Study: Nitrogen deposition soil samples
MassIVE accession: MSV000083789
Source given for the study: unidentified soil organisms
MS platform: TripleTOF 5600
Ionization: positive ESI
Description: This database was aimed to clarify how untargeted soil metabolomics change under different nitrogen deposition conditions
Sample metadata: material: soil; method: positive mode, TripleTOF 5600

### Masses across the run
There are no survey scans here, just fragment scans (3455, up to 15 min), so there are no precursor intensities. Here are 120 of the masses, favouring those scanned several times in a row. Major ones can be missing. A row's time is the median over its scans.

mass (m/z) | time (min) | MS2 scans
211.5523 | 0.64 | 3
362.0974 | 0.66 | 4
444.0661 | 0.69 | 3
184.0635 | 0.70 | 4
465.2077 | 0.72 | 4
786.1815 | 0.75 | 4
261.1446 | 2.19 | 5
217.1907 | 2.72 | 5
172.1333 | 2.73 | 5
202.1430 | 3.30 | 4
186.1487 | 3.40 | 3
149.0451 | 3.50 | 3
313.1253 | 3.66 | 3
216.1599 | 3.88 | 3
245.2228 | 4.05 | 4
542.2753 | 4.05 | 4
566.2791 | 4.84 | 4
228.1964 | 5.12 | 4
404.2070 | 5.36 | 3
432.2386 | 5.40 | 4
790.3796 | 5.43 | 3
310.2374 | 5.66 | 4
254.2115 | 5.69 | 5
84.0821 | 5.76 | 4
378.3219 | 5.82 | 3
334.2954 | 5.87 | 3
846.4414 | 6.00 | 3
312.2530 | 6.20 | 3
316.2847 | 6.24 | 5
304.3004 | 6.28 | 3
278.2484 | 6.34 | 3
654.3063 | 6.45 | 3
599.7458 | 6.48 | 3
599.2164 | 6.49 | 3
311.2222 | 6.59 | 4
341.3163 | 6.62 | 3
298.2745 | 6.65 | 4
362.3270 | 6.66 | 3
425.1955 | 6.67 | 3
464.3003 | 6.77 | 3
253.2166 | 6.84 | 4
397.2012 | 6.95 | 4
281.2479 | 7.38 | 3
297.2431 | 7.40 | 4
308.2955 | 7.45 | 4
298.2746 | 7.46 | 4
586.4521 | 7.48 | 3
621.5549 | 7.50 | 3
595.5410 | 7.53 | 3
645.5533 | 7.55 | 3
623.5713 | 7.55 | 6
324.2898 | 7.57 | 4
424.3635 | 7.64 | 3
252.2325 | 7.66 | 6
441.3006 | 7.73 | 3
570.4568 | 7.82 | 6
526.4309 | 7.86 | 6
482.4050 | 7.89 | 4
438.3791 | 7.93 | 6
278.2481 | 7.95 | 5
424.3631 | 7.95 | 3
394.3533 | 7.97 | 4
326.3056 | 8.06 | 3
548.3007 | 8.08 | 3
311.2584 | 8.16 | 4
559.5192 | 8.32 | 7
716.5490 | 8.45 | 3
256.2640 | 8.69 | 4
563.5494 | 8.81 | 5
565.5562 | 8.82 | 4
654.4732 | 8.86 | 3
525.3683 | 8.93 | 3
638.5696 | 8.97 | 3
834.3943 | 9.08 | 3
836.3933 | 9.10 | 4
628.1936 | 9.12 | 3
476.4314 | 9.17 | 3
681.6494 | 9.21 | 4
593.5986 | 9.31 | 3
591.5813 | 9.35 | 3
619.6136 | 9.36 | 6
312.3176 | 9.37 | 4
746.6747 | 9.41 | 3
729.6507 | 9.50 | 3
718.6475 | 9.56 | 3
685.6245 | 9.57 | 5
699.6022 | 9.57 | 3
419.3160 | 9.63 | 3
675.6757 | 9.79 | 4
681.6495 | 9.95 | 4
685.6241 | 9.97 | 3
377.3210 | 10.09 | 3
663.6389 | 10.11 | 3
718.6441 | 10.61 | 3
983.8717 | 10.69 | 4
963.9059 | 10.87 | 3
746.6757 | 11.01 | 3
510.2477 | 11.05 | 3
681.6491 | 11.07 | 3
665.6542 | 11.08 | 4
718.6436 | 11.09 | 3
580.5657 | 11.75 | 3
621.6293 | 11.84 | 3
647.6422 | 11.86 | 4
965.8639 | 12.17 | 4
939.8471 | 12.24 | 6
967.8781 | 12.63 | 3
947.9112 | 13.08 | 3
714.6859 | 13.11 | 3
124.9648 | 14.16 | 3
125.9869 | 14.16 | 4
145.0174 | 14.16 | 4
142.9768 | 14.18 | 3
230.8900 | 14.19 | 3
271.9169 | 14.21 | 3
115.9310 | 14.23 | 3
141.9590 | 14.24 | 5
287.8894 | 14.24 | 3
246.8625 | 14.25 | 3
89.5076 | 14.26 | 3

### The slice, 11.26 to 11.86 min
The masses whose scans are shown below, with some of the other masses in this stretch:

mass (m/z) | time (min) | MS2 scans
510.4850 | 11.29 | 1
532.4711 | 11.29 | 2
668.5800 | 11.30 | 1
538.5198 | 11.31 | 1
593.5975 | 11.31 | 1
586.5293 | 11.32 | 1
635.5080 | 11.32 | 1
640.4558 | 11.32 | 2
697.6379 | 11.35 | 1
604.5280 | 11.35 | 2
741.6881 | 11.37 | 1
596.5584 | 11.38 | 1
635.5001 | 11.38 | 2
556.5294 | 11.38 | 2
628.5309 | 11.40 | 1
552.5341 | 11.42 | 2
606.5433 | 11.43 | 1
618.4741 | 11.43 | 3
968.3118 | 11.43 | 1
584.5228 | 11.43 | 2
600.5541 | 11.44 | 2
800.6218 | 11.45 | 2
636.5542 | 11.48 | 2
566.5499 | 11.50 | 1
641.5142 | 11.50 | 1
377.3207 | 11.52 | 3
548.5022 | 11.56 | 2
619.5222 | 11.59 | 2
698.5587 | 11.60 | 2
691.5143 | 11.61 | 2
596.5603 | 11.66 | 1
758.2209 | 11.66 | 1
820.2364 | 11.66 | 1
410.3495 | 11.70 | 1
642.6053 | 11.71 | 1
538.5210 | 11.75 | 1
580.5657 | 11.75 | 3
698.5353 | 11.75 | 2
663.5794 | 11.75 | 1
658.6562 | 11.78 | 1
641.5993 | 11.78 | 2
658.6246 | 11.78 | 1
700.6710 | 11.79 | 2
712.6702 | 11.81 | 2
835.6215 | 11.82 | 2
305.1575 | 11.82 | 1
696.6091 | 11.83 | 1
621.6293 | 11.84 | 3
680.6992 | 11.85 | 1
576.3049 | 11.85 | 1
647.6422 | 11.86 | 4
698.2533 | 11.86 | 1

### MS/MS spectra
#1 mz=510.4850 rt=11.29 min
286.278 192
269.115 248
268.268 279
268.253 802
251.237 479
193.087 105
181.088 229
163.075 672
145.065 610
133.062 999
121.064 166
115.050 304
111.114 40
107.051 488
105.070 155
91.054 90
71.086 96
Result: Tentative composition C32H64NO3+. A better scan would help confirm this.

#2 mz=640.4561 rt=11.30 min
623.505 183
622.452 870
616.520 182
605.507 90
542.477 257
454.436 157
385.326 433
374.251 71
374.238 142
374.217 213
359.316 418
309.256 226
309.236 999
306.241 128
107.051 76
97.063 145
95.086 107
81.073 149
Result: Mass differences fit H3PO4 to 542.477. By mass alone: 95.086 C7H11+.

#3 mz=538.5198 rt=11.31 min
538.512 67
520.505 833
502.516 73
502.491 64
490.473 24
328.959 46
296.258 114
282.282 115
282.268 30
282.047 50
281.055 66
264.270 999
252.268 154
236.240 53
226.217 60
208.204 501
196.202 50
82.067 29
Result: Cer 34:1;O2, C34H67NO3, [M+H]+; ceramide by its class-specific fragments.
Assigned peaks:
- 296.258 = C18H34NO2+
- 282.282 = C18H36NO+
- 264.270 = C18H34N+
- 252.268 = C17H34N+
- 236.240 = C16H30N+
- 226.217 = C14H28NO+

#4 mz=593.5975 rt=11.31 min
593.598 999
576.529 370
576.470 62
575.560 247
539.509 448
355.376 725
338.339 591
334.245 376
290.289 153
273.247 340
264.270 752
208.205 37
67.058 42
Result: Tentative composition C38H77N2O2+. A better scan would help confirm this.

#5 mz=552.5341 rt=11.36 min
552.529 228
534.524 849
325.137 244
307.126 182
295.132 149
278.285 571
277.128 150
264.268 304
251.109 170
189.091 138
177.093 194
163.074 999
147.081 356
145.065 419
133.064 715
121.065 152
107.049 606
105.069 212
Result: [M+H]+ of Cer 35:1;O2, C35H69NO3 (rule-based lipid annotation).
Assigned peaks:
- 534.524 = C35H68NO2+ (H2O lost)
- 278.285 = C19H36N+
- 264.268 = C18H34N+
- 147.081 = C10H11O+
- 133.064 = C9H9O+
- 121.065 = C8H9O+
- 107.049 = C7H7O+
- 105.069 = C8H9+

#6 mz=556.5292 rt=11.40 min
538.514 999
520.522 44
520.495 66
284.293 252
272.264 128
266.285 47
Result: Ion formula C34H70NO4+; adduct and structure open.

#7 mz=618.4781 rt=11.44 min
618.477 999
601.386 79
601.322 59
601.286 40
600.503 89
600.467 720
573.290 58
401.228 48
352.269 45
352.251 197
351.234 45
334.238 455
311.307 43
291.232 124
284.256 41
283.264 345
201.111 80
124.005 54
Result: Tentative composition C34H68NO6S+. A better scan would help confirm this. Estimated probability 0.77.
Assigned peaks:
- 618.477 = precursor
- 600.467 = C34H66NO5S+ (H2O lost)
- 352.269 = C17H38NO6+
- 352.251 = C17H38NO4S+
- 334.238 = C20H32NO3+
- 291.232 = C19H31O2+
- 283.264 = C18H35O2+
- 201.111 = C10H17O4+

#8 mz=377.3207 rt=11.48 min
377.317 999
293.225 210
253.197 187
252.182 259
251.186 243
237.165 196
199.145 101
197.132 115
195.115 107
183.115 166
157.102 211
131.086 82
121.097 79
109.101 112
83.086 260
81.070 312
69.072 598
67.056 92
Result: Tentative composition C28H41+. Estimated probability 0.79.
Assigned peaks:
- 377.317 = precursor
- 293.225 = C22H29+ (C6H12 lost)
- 253.197 = C19H25+ (C9H16 lost)
- 237.165 = C18H21+ (C10H20 lost)
- 197.132 = C15H17+ (C13H24 lost)
- 157.102 = C12H13+
- 131.086 = C10H11+
- 109.101 = C8H13+
- 83.086 = C6H11+
- 81.070 = C6H9+
- 67.056 = C5H7+

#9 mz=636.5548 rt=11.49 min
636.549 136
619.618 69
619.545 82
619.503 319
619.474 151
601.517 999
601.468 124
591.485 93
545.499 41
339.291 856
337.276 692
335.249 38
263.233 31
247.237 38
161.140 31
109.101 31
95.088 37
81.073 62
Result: DG 18:1_18:2, C39H70O5, [M+NH4]+; diacylglycerol by its class-specific fragments. Double-bond positions are not determined.
Assigned peaks:
- 601.517 = C39H69O4+ (H2O + NH3 lost)
- 339.291 = C21H39O3+
- 337.276 = C21H37O3+

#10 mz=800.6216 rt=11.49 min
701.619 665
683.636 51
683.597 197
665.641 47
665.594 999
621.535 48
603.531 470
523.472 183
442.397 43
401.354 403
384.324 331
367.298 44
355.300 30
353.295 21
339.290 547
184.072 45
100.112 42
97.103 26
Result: Precursor ion composition C45H86NO10+; no structure assigned.
Assigned peaks:
- 665.641 = C43H85O4+ (C2HNO6 lost)
- 621.535 = C35H73O8+ (C10H13NO2 lost)
- 603.531 = C39H71O4+ (C6H15NO6 lost)
- 523.472 = C33H63O4+
- 367.298 = C26H39O+
- 339.290 = C21H39O3+
- 100.112 = C6H14N+

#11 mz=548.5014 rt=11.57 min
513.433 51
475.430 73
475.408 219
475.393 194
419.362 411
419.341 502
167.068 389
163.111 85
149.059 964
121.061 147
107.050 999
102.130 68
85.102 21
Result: [M+NH4]+ of C35H62O3; probably Irganox 1076, CCCCCCCCCCCCCCCCCCOC(=O)CCc1cc(C(C)(C)C)c(O)c(C(C)(C)C)c1 or a near isomer. A better scan would help confirm this. Estimated probability 0.72.
Assigned peaks:
- 149.059 = C9H9O2+
- 107.050 = C7H7O+

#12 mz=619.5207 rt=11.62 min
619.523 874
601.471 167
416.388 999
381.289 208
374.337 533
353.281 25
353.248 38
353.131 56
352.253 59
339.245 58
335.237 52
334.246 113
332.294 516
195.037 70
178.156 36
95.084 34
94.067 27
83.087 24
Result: Likely formula C41H66N2O2 ([M+H]+, ion C41H67N2O2+). Estimated probability 0.91.
Structure candidates for C41H66N2O2 [M+H]+, most likely first:
- CCCCCCCCCCCCCCCC(=O)N(C(=O)Nc1c(C(C)C)cccc1C(C)C)c1c(C(C)C)cccc1C(C)C (in silico) 0.16
- something else 0.84
Assigned peaks:
- 619.523 = precursor
- 416.388 = C28H50NO+
- 381.289 = C25H37N2O+
- 339.245 = C22H31N2O+
- 335.237 = C24H31O+
- 332.294 = C22H38NO+

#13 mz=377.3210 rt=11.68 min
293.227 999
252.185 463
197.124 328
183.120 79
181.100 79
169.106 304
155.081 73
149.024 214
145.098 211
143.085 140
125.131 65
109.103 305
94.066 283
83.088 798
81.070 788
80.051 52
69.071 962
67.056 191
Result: Tentative composition C28H41+.

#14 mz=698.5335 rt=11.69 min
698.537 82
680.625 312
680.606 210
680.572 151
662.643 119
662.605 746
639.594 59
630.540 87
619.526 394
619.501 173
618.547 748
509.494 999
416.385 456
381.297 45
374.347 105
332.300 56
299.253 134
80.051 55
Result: Tentative composition C36H77NO9P+.

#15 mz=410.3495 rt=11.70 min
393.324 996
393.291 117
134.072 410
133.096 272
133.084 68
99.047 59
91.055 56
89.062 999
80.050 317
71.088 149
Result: Mass differences fit NH3 to 393.324. By mass alone: 133.096 C5H13N2O2+, 91.055 C7H7+, 80.050 C5H6N+.

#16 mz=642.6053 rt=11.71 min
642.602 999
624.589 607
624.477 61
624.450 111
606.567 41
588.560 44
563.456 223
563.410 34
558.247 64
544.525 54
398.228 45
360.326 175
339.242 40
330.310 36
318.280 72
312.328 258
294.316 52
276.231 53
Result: Likely formula C39H79NO5 ([M+H]+, ion C39H80NO5+). Estimated probability 0.94.
Assigned peaks:
- 642.602 = precursor
- 624.589 = C39H78NO4+ (H2O lost)
- 588.560 = C35H74NO5+ (C4H6 lost)
- 318.280 = C21H36NO+
- 312.328 = C20H42NO+
- 294.316 = C20H40N+
- 276.231 = C18H30NO+

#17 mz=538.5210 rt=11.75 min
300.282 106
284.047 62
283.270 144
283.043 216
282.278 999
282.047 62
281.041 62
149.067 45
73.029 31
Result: [M+H]+ of C34H67NO3; probably 2-(hexadecanoylamino)ethyl hexadecanoate, CCCCCCCCCCCCCCCC(=O)NCCOC(=O)CCCCCCCCCCCCCCC or a near isomer. Estimated probability 0.72. Class: Fatty Acyls.
Assigned peaks:
- 282.278 = C18H36NO+

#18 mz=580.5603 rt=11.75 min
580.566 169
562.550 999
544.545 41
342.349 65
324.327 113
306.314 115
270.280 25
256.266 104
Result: Ion formula C37H74NO3+; adduct and structure open.

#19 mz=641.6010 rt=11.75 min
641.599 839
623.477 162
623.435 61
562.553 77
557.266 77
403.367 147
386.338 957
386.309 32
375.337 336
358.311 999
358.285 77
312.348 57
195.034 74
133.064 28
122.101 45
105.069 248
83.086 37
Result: Likely formula C42H76N2O2 ([M+H]+, ion C42H77N2O2+). Estimated probability 0.87.
Structure candidates for C42H76N2O2 [M+H]+, most likely first:
- CCCCCCCCCCCCCCCCCC(=O)NCc1cccc(CNC(=O)CCCCCCCCCCCCCCC)c1 (in silico) 0.21
- something else 0.79
Assigned peaks:
- 641.599 = precursor
- 562.553 = C37H72NO2+ (C5H5N lost)
- 403.367 = C26H47N2O+
- 375.337 = C24H43N2O+
- 358.311 = C24H40NO+
- 105.069 = C8H9+

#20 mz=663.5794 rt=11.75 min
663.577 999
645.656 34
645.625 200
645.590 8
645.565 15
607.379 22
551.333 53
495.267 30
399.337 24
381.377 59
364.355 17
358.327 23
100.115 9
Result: Appears at about the same time as scan 19, and together they fit one molecule, C42H76N2O2, as [M+H]+ there and [M+Na]+ here. The ion is then C42H76N2NaO2+.

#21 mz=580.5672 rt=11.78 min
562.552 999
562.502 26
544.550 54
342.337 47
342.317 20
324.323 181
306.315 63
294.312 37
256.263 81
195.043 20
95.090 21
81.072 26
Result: Ion formula C37H74NO3+; adduct and structure open. A better scan would help confirm this.

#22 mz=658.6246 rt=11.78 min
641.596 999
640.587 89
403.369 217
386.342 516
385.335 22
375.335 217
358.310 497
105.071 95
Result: Comes out with scan 19, and the two masses fit one molecule, C42H76N2O2, as [M+H]+ there and [M+NH4]+ here. The ion is then C42H80N3O2+.
Structure candidates for C42H76N2O2 [M+NH4]+, most likely first:
- CCCCCCCCCCCCCCCCCC(=O)NCc1cccc(CNC(=O)CCCCCCCCCCCCCCC)c1 (in silico) 0.20
- something else 0.80
Assigned peaks:
- 641.596 = C42H77N2O2+ (NH3 lost)
- 403.369 = C26H47N2O+
- 386.342 = C26H44NO+
- 375.335 = C24H43N2O+
- 358.310 = C24H40NO+
- 105.071 = C8H9+

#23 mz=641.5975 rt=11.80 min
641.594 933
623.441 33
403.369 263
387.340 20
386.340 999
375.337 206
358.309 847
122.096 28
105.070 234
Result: Likely formula C42H76N2O2 ([M+H]+, ion C42H77N2O2+). Estimated probability 0.89.
Structure candidates for C42H76N2O2 [M+H]+, most likely first:
- CCCCCCCCCCCCCCCCCC(=O)NCc1cccc(CNC(=O)CCCCCCCCCCCCCCC)c1 (in silico) 0.21
- something else 0.79
Assigned peaks:
- 641.594 = precursor
- 403.369 = C26H47N2O+
- 386.340 = C26H44NO+
- 375.337 = C24H43N2O+
- 358.309 = C24H40NO+
- 105.070 = C8H9+

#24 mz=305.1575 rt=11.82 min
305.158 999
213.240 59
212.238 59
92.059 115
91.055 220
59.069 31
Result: By mass alone: 91.055 C7H7+. Often a marker: 91.055 (benzyl or tropylium); isomers are possible. Formula candidates: C12H26NaO7+, score 0.14.

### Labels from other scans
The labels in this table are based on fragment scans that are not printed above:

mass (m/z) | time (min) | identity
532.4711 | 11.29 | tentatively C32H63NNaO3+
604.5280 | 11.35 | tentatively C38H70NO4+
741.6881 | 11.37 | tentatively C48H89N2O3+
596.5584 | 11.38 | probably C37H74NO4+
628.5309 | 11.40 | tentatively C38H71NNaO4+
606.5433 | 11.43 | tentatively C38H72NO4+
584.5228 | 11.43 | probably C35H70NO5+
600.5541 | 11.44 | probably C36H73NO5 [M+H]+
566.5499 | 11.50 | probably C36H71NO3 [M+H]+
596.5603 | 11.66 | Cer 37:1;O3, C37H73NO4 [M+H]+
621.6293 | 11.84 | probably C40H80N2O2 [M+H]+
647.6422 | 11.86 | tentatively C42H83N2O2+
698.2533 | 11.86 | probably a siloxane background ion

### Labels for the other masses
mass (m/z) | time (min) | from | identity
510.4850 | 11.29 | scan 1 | tentatively C32H64NO3+
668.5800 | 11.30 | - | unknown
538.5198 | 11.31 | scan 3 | Cer 34:1;O2, C34H67NO3 [M+H]+
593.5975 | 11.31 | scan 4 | tentatively C38H77N2O2+
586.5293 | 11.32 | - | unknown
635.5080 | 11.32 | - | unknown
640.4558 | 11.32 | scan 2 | unknown
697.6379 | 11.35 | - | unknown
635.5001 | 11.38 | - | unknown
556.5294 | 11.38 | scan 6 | probably C34H70NO4+
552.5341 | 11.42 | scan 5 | Cer 35:1;O2, C35H69NO3 [M+H]+
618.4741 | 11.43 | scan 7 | tentatively C34H68NO6S+
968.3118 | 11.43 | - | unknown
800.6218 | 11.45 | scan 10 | C45H86NO10+
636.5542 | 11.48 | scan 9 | DG 18:1_18:2, C39H70O5 [M+NH4]+
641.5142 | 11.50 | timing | probably [M+Na]+ of the molecule that gives 636.5542 (DG 18:1_18:2)
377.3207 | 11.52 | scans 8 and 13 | tentatively C28H41+
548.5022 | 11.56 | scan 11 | likely Irganox 1076 or an isomer, C35H62O3 [M+NH4]+, usually a lab contaminant
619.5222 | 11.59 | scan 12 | probably C41H66N2O2 [M+H]+
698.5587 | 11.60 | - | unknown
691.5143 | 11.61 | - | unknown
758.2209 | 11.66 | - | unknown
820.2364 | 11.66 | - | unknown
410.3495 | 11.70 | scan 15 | unknown
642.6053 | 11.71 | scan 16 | probably C39H79NO5 [M+H]+
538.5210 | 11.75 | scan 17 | likely 2-(hexadecanoylamino)ethyl hexadecanoate or an isomer, C34H67NO3 [M+H]+, usually a lab contaminant
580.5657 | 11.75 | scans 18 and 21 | probably C37H74NO3+
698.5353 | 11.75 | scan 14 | tentatively C36H77NO9P+
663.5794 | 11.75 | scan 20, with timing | probably [M+Na]+ of the molecule that gives 641.5993 (C42H76N2O2)
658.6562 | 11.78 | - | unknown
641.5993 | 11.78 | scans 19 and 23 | probably C42H76N2O2 [M+H]+
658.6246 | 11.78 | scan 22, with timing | probably [M+NH4]+ of the molecule that gives 641.5993 (C42H76N2O2)
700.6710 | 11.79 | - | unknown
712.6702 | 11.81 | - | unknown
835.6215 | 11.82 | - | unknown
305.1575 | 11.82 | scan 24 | unknown
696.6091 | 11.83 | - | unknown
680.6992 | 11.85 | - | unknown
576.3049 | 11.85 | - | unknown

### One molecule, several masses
- At 11.48 min, 2 masses probably come from one molecule, DG 18:1_18:2 (C39H70O5): 636.5542 [M+NH4]+ and 641.5142 [M+Na]+.
- At 11.78 min, 3 masses probably come from one molecule, C42H76N2O2: 641.5993 [M+H]+, 663.5794 [M+Na]+ and 658.6246 [M+NH4]+.